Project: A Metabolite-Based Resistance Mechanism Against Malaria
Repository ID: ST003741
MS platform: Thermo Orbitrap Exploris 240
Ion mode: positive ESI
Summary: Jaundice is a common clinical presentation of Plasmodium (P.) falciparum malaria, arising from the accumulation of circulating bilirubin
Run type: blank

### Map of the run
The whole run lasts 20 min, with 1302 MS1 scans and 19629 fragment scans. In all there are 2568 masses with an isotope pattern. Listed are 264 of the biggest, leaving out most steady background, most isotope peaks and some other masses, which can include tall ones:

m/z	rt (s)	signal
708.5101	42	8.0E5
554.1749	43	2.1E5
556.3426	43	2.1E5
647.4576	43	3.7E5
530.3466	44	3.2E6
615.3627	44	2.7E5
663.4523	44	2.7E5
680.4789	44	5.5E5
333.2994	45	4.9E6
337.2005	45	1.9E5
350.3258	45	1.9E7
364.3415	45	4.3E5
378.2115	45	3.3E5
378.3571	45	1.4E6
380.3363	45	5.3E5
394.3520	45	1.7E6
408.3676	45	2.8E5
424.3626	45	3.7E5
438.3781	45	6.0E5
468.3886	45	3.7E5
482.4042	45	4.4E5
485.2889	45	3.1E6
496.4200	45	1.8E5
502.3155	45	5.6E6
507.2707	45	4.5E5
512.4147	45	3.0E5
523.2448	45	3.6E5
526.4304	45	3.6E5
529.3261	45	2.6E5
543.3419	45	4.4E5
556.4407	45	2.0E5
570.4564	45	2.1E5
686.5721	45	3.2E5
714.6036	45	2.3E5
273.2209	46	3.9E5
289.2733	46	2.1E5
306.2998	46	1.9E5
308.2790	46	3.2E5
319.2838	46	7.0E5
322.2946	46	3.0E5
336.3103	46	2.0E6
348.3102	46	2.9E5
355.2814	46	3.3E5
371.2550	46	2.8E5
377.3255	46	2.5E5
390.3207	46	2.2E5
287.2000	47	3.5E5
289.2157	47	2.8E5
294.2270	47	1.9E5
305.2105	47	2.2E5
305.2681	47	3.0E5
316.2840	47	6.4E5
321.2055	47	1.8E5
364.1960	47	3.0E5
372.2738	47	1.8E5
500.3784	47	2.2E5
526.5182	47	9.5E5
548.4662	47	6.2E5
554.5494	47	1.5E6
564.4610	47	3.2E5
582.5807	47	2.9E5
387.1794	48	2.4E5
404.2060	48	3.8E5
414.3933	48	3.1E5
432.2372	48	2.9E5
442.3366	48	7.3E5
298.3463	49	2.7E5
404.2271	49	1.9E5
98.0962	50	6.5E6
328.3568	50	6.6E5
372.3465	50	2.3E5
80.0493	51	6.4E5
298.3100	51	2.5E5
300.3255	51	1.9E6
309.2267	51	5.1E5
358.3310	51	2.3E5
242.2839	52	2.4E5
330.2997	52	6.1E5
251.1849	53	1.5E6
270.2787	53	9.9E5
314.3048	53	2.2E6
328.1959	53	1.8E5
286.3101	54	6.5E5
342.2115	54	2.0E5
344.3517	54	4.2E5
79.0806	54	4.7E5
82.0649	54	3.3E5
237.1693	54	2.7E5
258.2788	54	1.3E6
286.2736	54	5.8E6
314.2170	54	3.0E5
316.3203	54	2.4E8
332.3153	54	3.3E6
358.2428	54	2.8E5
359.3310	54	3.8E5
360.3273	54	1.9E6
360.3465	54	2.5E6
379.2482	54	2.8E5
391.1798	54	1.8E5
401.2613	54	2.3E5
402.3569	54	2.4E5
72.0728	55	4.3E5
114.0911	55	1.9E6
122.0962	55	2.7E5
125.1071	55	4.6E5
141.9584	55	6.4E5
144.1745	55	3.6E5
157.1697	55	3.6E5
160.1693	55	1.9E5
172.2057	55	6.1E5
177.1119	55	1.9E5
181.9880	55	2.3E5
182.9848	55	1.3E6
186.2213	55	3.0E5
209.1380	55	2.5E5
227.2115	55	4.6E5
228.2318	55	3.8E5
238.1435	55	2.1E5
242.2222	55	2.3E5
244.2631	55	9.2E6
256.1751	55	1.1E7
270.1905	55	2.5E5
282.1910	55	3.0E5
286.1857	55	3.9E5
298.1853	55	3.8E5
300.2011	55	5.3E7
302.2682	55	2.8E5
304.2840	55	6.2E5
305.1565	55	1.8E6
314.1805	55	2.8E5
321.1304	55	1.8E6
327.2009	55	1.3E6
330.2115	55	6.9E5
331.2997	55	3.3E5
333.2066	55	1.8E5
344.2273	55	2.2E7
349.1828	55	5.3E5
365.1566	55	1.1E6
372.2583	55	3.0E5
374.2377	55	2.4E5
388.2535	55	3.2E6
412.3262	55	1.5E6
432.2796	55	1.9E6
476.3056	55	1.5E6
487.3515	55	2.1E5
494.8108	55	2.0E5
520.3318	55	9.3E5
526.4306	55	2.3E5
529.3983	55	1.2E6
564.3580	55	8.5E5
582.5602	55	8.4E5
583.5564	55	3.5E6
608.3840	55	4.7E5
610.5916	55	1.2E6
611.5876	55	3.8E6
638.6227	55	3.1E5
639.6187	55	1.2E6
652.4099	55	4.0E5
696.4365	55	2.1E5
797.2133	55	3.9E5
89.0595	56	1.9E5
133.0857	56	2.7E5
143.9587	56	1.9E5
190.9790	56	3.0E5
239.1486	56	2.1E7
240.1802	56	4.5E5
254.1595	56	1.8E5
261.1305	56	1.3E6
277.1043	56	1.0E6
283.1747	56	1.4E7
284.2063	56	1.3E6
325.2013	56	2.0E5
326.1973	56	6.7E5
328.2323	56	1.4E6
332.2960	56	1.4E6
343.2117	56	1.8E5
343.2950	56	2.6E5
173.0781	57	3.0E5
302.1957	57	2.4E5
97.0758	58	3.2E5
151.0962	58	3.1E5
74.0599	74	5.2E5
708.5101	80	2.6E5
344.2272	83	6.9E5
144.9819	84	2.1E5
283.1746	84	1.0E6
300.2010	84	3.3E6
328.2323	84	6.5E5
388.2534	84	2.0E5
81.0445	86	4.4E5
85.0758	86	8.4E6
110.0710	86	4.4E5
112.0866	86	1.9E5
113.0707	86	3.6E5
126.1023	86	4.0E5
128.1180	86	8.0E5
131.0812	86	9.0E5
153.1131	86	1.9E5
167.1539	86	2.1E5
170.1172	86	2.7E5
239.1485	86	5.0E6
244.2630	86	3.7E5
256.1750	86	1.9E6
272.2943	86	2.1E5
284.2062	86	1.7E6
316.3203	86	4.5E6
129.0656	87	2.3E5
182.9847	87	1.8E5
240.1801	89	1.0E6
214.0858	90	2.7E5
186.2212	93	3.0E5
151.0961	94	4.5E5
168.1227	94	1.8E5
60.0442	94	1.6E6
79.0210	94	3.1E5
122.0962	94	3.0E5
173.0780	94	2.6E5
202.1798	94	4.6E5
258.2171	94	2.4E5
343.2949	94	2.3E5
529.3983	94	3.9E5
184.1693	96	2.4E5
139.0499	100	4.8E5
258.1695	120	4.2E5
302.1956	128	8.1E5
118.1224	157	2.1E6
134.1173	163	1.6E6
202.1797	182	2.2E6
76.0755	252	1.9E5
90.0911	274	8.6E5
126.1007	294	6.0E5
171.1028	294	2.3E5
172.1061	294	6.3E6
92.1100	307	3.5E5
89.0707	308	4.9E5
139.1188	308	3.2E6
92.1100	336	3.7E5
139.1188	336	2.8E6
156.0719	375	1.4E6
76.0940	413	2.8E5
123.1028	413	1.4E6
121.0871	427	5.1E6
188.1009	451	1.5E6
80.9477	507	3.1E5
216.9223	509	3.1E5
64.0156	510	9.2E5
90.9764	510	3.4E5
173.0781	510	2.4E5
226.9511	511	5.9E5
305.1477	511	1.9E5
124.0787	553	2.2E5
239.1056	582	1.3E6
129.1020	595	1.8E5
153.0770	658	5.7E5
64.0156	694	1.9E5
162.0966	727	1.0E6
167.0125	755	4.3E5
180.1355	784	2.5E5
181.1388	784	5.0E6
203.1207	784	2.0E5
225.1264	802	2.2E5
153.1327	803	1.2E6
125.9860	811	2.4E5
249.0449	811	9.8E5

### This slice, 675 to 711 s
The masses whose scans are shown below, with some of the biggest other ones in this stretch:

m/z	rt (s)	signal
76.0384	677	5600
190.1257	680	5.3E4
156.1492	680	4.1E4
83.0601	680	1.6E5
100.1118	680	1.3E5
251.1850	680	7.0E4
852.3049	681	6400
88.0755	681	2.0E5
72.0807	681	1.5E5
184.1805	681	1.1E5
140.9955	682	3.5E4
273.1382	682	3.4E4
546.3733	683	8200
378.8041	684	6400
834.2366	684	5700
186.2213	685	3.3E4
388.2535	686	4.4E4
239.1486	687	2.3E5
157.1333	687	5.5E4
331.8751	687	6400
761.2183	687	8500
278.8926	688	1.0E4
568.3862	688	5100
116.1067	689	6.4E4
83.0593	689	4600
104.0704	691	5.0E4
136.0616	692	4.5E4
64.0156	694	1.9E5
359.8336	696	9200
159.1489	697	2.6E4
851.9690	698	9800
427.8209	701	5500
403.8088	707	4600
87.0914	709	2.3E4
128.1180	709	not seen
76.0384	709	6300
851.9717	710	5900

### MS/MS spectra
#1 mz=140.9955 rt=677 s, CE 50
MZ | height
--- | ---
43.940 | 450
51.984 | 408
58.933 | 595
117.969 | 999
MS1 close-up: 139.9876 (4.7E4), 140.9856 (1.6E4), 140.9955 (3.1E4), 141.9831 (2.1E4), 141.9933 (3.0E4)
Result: Likely inorganic or metal-containing ion. The spectrum may be mixed.

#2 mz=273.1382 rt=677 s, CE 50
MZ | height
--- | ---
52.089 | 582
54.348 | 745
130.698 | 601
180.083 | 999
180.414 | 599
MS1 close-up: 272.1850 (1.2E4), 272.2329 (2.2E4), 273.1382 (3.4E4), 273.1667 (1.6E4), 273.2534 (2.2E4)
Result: Ion formula C19H17N2+; adduct and structure open. A better scan would help confirm this. Much of the strong signal is not assigned to this ion. The spectrum may be mixed.

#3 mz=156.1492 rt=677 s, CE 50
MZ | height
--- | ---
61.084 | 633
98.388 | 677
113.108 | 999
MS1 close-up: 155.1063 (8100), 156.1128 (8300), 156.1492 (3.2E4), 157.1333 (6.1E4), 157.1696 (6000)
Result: Ion formula C8H18N3+; adduct and structure open. A better scan would help confirm this. Much of the strong signal is not assigned to this ion.

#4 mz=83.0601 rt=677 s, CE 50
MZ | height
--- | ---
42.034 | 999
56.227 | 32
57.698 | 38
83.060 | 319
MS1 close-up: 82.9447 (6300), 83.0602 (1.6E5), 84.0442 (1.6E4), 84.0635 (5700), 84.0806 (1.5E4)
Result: Ion formula C4H7N2+; adduct and structure open. A better scan would help confirm this.
Assigned peaks:
- m/z 83.060 C4H7N2+ precursor
- m/z 42.034 C2H4N+ (C2H3N lost)

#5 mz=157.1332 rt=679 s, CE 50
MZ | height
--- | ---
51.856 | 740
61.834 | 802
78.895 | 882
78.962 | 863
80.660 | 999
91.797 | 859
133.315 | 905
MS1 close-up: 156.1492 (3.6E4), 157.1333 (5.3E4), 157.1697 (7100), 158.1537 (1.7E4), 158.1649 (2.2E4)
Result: Tentative composition C8H17N2O+. A better scan would help confirm this. Much of the strong signal is not assigned to this ion.

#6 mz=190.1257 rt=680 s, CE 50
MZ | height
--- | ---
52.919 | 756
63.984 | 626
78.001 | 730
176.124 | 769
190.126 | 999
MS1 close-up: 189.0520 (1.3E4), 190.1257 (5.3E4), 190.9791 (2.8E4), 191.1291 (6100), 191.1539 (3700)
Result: Ion formula C9H20NOS+; adduct and structure open. A better scan would help confirm this.

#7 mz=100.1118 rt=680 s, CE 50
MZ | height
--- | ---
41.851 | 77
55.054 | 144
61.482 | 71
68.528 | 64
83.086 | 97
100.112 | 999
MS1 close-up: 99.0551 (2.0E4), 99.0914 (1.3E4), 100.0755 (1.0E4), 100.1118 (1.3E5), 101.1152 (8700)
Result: Ion formula C6H14N+; adduct and structure open.
Assigned peaks:
- m/z 100.112 C6H14N+ precursor
- m/z 83.086 C6H11+ (NH3 lost)
- m/z 55.054 C4H7+ (C2H7N lost)

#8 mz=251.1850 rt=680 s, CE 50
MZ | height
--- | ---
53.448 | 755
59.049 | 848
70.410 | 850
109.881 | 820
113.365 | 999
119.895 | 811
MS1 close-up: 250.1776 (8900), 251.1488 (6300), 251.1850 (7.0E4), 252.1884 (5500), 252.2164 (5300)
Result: Tentative composition C12H27O5+. A better scan would help confirm this. Much of the strong signal is not assigned to this ion.

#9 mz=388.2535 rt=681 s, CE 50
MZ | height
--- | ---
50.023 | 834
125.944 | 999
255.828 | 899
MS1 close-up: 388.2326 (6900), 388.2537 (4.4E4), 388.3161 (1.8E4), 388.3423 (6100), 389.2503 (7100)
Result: Tentative composition C16H38NO9+. A better scan would help confirm this. Much of the strong signal is not assigned to this ion.

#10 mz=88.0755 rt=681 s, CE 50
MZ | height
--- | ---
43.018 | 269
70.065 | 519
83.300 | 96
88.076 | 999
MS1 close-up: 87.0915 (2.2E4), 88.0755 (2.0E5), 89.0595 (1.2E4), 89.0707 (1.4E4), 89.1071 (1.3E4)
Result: C4H10NO+; most likely C4H9NO as [M+H]+. No structure assigned.
Chance of each structure for C4H9NO [M+H]+:
- Dimethylacetamide, CC(=O)N(C)C, p=0.24
- 3-aminobutan-2-one, CC(=O)C(C)N, p=0.07
- pyrrolidin-3-ol, OC1CCNC1, p=0.04
- 2-(1-Aziridinyl)ethanol, OCCN1CC1, p=0.03
- other, p=0.62
Assigned peaks:
- m/z 88.076 C4H10NO+ precursor
- m/z 70.065 C4H8N+ (H2O lost)
- m/z 43.018 C2H3O+ (C2H7N lost)

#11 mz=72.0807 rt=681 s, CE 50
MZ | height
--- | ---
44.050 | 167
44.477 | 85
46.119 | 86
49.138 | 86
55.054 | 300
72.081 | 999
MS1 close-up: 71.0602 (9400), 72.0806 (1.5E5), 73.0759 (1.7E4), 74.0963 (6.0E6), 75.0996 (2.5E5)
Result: C4H10N+; most likely C4H9N as [M+H]+. No structure assigned.
Chance of each structure for C4H9N [M+H]+:
- Pyrrolidine, C1CCNC1, p=0.18
- butan-1-imine, CCCC=N, p=0.03
- other, p=0.79
Assigned peaks:
- m/z 72.081 C4H10N+ precursor
- m/z 55.054 C4H7+ (NH3 lost)
- m/z 44.050 C2H6N+ (C2H4 lost)

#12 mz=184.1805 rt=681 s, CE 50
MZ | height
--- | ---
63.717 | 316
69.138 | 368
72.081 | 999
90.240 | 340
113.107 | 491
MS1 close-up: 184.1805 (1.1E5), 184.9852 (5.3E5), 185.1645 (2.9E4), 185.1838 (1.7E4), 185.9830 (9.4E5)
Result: Ion formula C10H22N3+; adduct and structure open.
Assigned peaks:
- m/z 113.107 C6H13N2+ (C4H9N lost)
- m/z 72.081 C4H10N+

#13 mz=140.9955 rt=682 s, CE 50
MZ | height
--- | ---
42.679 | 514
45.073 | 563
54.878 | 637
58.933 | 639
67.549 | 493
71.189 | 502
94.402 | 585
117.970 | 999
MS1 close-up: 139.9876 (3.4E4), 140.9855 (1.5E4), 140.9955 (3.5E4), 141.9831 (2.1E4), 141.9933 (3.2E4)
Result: Likely inorganic or metal-containing ion. The spectrum may be mixed.

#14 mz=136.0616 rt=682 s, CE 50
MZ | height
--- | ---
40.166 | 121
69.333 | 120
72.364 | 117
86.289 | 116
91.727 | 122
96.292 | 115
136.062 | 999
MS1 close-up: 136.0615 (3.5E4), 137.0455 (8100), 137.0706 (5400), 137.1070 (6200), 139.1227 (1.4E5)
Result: Tentative composition C5H6N5+. A better scan would help confirm this.

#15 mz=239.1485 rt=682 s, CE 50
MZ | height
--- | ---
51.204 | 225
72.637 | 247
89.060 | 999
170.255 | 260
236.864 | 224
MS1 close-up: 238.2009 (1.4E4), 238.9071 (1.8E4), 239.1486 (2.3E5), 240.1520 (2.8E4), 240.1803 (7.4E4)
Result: Ion formula C10H23O6+; adduct and structure open. A better scan would help confirm this.
Chance of each structure for C10H22O6 [M+H]+:
- pentaethylene glycol, OCCOCCOCCOCCOCCO, p=0.38
- other, p=0.62
Assigned peaks:
- m/z 89.060 C4H9O2+

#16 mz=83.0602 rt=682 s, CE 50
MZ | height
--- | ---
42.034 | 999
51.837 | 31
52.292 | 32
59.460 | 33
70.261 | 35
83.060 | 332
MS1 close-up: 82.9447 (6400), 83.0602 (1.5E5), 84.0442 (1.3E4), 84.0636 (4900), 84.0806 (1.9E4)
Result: Ion formula C4H7N2+; adduct and structure open. A better scan would help confirm this.
Assigned peaks:
- m/z 83.060 C4H7N2+ precursor
- m/z 42.034 C2H4N+ (C2H3N lost)

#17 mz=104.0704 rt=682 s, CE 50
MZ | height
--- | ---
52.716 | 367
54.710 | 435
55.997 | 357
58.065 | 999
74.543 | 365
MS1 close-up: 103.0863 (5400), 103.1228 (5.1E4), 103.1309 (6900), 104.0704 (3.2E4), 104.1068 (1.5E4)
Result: Ion formula C4H10NO2+; adduct and structure open.

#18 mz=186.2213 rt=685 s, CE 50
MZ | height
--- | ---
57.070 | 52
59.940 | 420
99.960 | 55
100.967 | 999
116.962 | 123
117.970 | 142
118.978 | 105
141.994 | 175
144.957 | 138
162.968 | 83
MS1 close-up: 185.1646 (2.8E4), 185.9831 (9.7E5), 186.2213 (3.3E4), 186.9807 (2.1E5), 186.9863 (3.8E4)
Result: Tentative composition C12H28N+. The call may need more than this one scan. Much of the strong signal is not assigned to this ion. The spectrum may be mixed.

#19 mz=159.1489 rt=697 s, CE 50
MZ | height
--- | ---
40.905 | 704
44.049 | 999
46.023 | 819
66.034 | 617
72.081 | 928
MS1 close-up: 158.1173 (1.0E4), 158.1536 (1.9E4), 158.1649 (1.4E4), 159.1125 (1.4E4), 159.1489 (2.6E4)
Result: Ion formula C8H19N2O+; adduct and structure open.
Assigned peaks:
- m/z 72.081 C4H10N+ (C4H9NO lost)
- m/z 66.034 C4H4N+
- m/z 44.049 C2H6N+

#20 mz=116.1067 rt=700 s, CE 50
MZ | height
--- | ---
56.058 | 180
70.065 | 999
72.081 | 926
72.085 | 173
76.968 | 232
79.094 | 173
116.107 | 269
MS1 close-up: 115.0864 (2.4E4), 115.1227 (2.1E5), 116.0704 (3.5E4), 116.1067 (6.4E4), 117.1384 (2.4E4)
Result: Ion formula C6H14NO+; adduct and structure open. A better scan would help confirm this.
Assigned peaks:
- m/z 116.107 C6H14NO+ precursor
- m/z 72.081 C4H10N+ (C2H4O lost)
- m/z 70.065 C4H8N+ (C2H6O lost)

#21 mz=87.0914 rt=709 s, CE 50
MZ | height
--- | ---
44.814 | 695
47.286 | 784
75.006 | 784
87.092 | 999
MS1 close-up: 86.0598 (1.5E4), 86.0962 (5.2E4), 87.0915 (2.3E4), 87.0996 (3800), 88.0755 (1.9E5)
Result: Tentative composition C4H11N2+. Possibly formed in the source. Much of the strong signal is not assigned to this ion.

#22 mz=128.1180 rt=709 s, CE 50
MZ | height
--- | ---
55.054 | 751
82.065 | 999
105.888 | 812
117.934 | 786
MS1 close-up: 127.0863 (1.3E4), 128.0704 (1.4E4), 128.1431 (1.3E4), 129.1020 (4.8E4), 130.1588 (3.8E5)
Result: C6H14N3+; most likely C6H13N3 as [M+H]+. No structure assigned.
Assigned peaks:
- m/z 82.065 C5H8N+ (CH6N2 lost)
- m/z 55.054 C4H7+ (C2H7N3 lost)

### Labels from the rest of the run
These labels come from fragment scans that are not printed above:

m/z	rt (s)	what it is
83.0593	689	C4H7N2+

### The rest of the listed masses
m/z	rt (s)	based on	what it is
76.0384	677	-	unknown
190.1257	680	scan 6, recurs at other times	probably C9H20NOS+ (perhaps background, or a peak's tail)
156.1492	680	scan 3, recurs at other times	probably C8H18N3+ (the spectrum may be mixed) (perhaps background, or a peak's tail)
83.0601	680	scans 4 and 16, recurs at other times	probably C4H7N2+ (perhaps background, or a peak's tail)
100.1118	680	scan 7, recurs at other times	C6H14N+ (perhaps background, or a peak's tail)
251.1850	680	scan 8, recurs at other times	tentatively C12H27O5+ (the spectrum may be mixed) (perhaps background, or a peak's tail)
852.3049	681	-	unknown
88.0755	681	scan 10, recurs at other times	probably C4H9NO [M+H]+ (perhaps background, or a peak's tail)
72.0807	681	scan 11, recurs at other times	probably C4H9N [M+H]+ (perhaps background, or a peak's tail)
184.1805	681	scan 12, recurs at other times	C10H22N3+ (perhaps background, or a peak's tail)
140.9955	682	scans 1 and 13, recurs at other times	probably an inorganic or metal-containing ion (perhaps background, or a peak's tail)
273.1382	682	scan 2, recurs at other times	probably C19H17N2+ (the spectrum may be mixed) (perhaps background, or a peak's tail)
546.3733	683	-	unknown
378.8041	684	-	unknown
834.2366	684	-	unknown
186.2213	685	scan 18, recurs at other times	tentatively C12H28N+ (the spectrum may be mixed) (perhaps background, or a peak's tail)
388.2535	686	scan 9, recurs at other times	tentatively C16H38NO9+ (the spectrum may be mixed) (perhaps background, or a peak's tail)
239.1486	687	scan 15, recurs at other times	probably C10H23O6+ (perhaps background, or a peak's tail)
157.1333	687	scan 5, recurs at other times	tentatively C8H17N2O+ (the spectrum may be mixed) (perhaps background, or a peak's tail)
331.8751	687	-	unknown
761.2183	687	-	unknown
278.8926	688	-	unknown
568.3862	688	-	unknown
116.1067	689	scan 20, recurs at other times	probably C6H14NO+ (perhaps background, or a peak's tail)
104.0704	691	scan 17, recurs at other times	probably C4H10NO2+ (perhaps background, or a peak's tail)
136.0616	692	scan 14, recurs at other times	tentatively C5H6N5+ (perhaps background, or a peak's tail)
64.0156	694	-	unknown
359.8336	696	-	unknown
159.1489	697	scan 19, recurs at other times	C8H19N2O+ (perhaps background, or a peak's tail)
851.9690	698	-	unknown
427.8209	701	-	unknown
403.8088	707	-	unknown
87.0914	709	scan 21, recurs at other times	tentatively C4H11N2+ (the spectrum may be mixed) (perhaps background, or a peak's tail)
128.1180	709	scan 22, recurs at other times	probably C6H13N3 [M+H]+ (not in the survey scan, so doubtful) (perhaps background, or a peak's tail)
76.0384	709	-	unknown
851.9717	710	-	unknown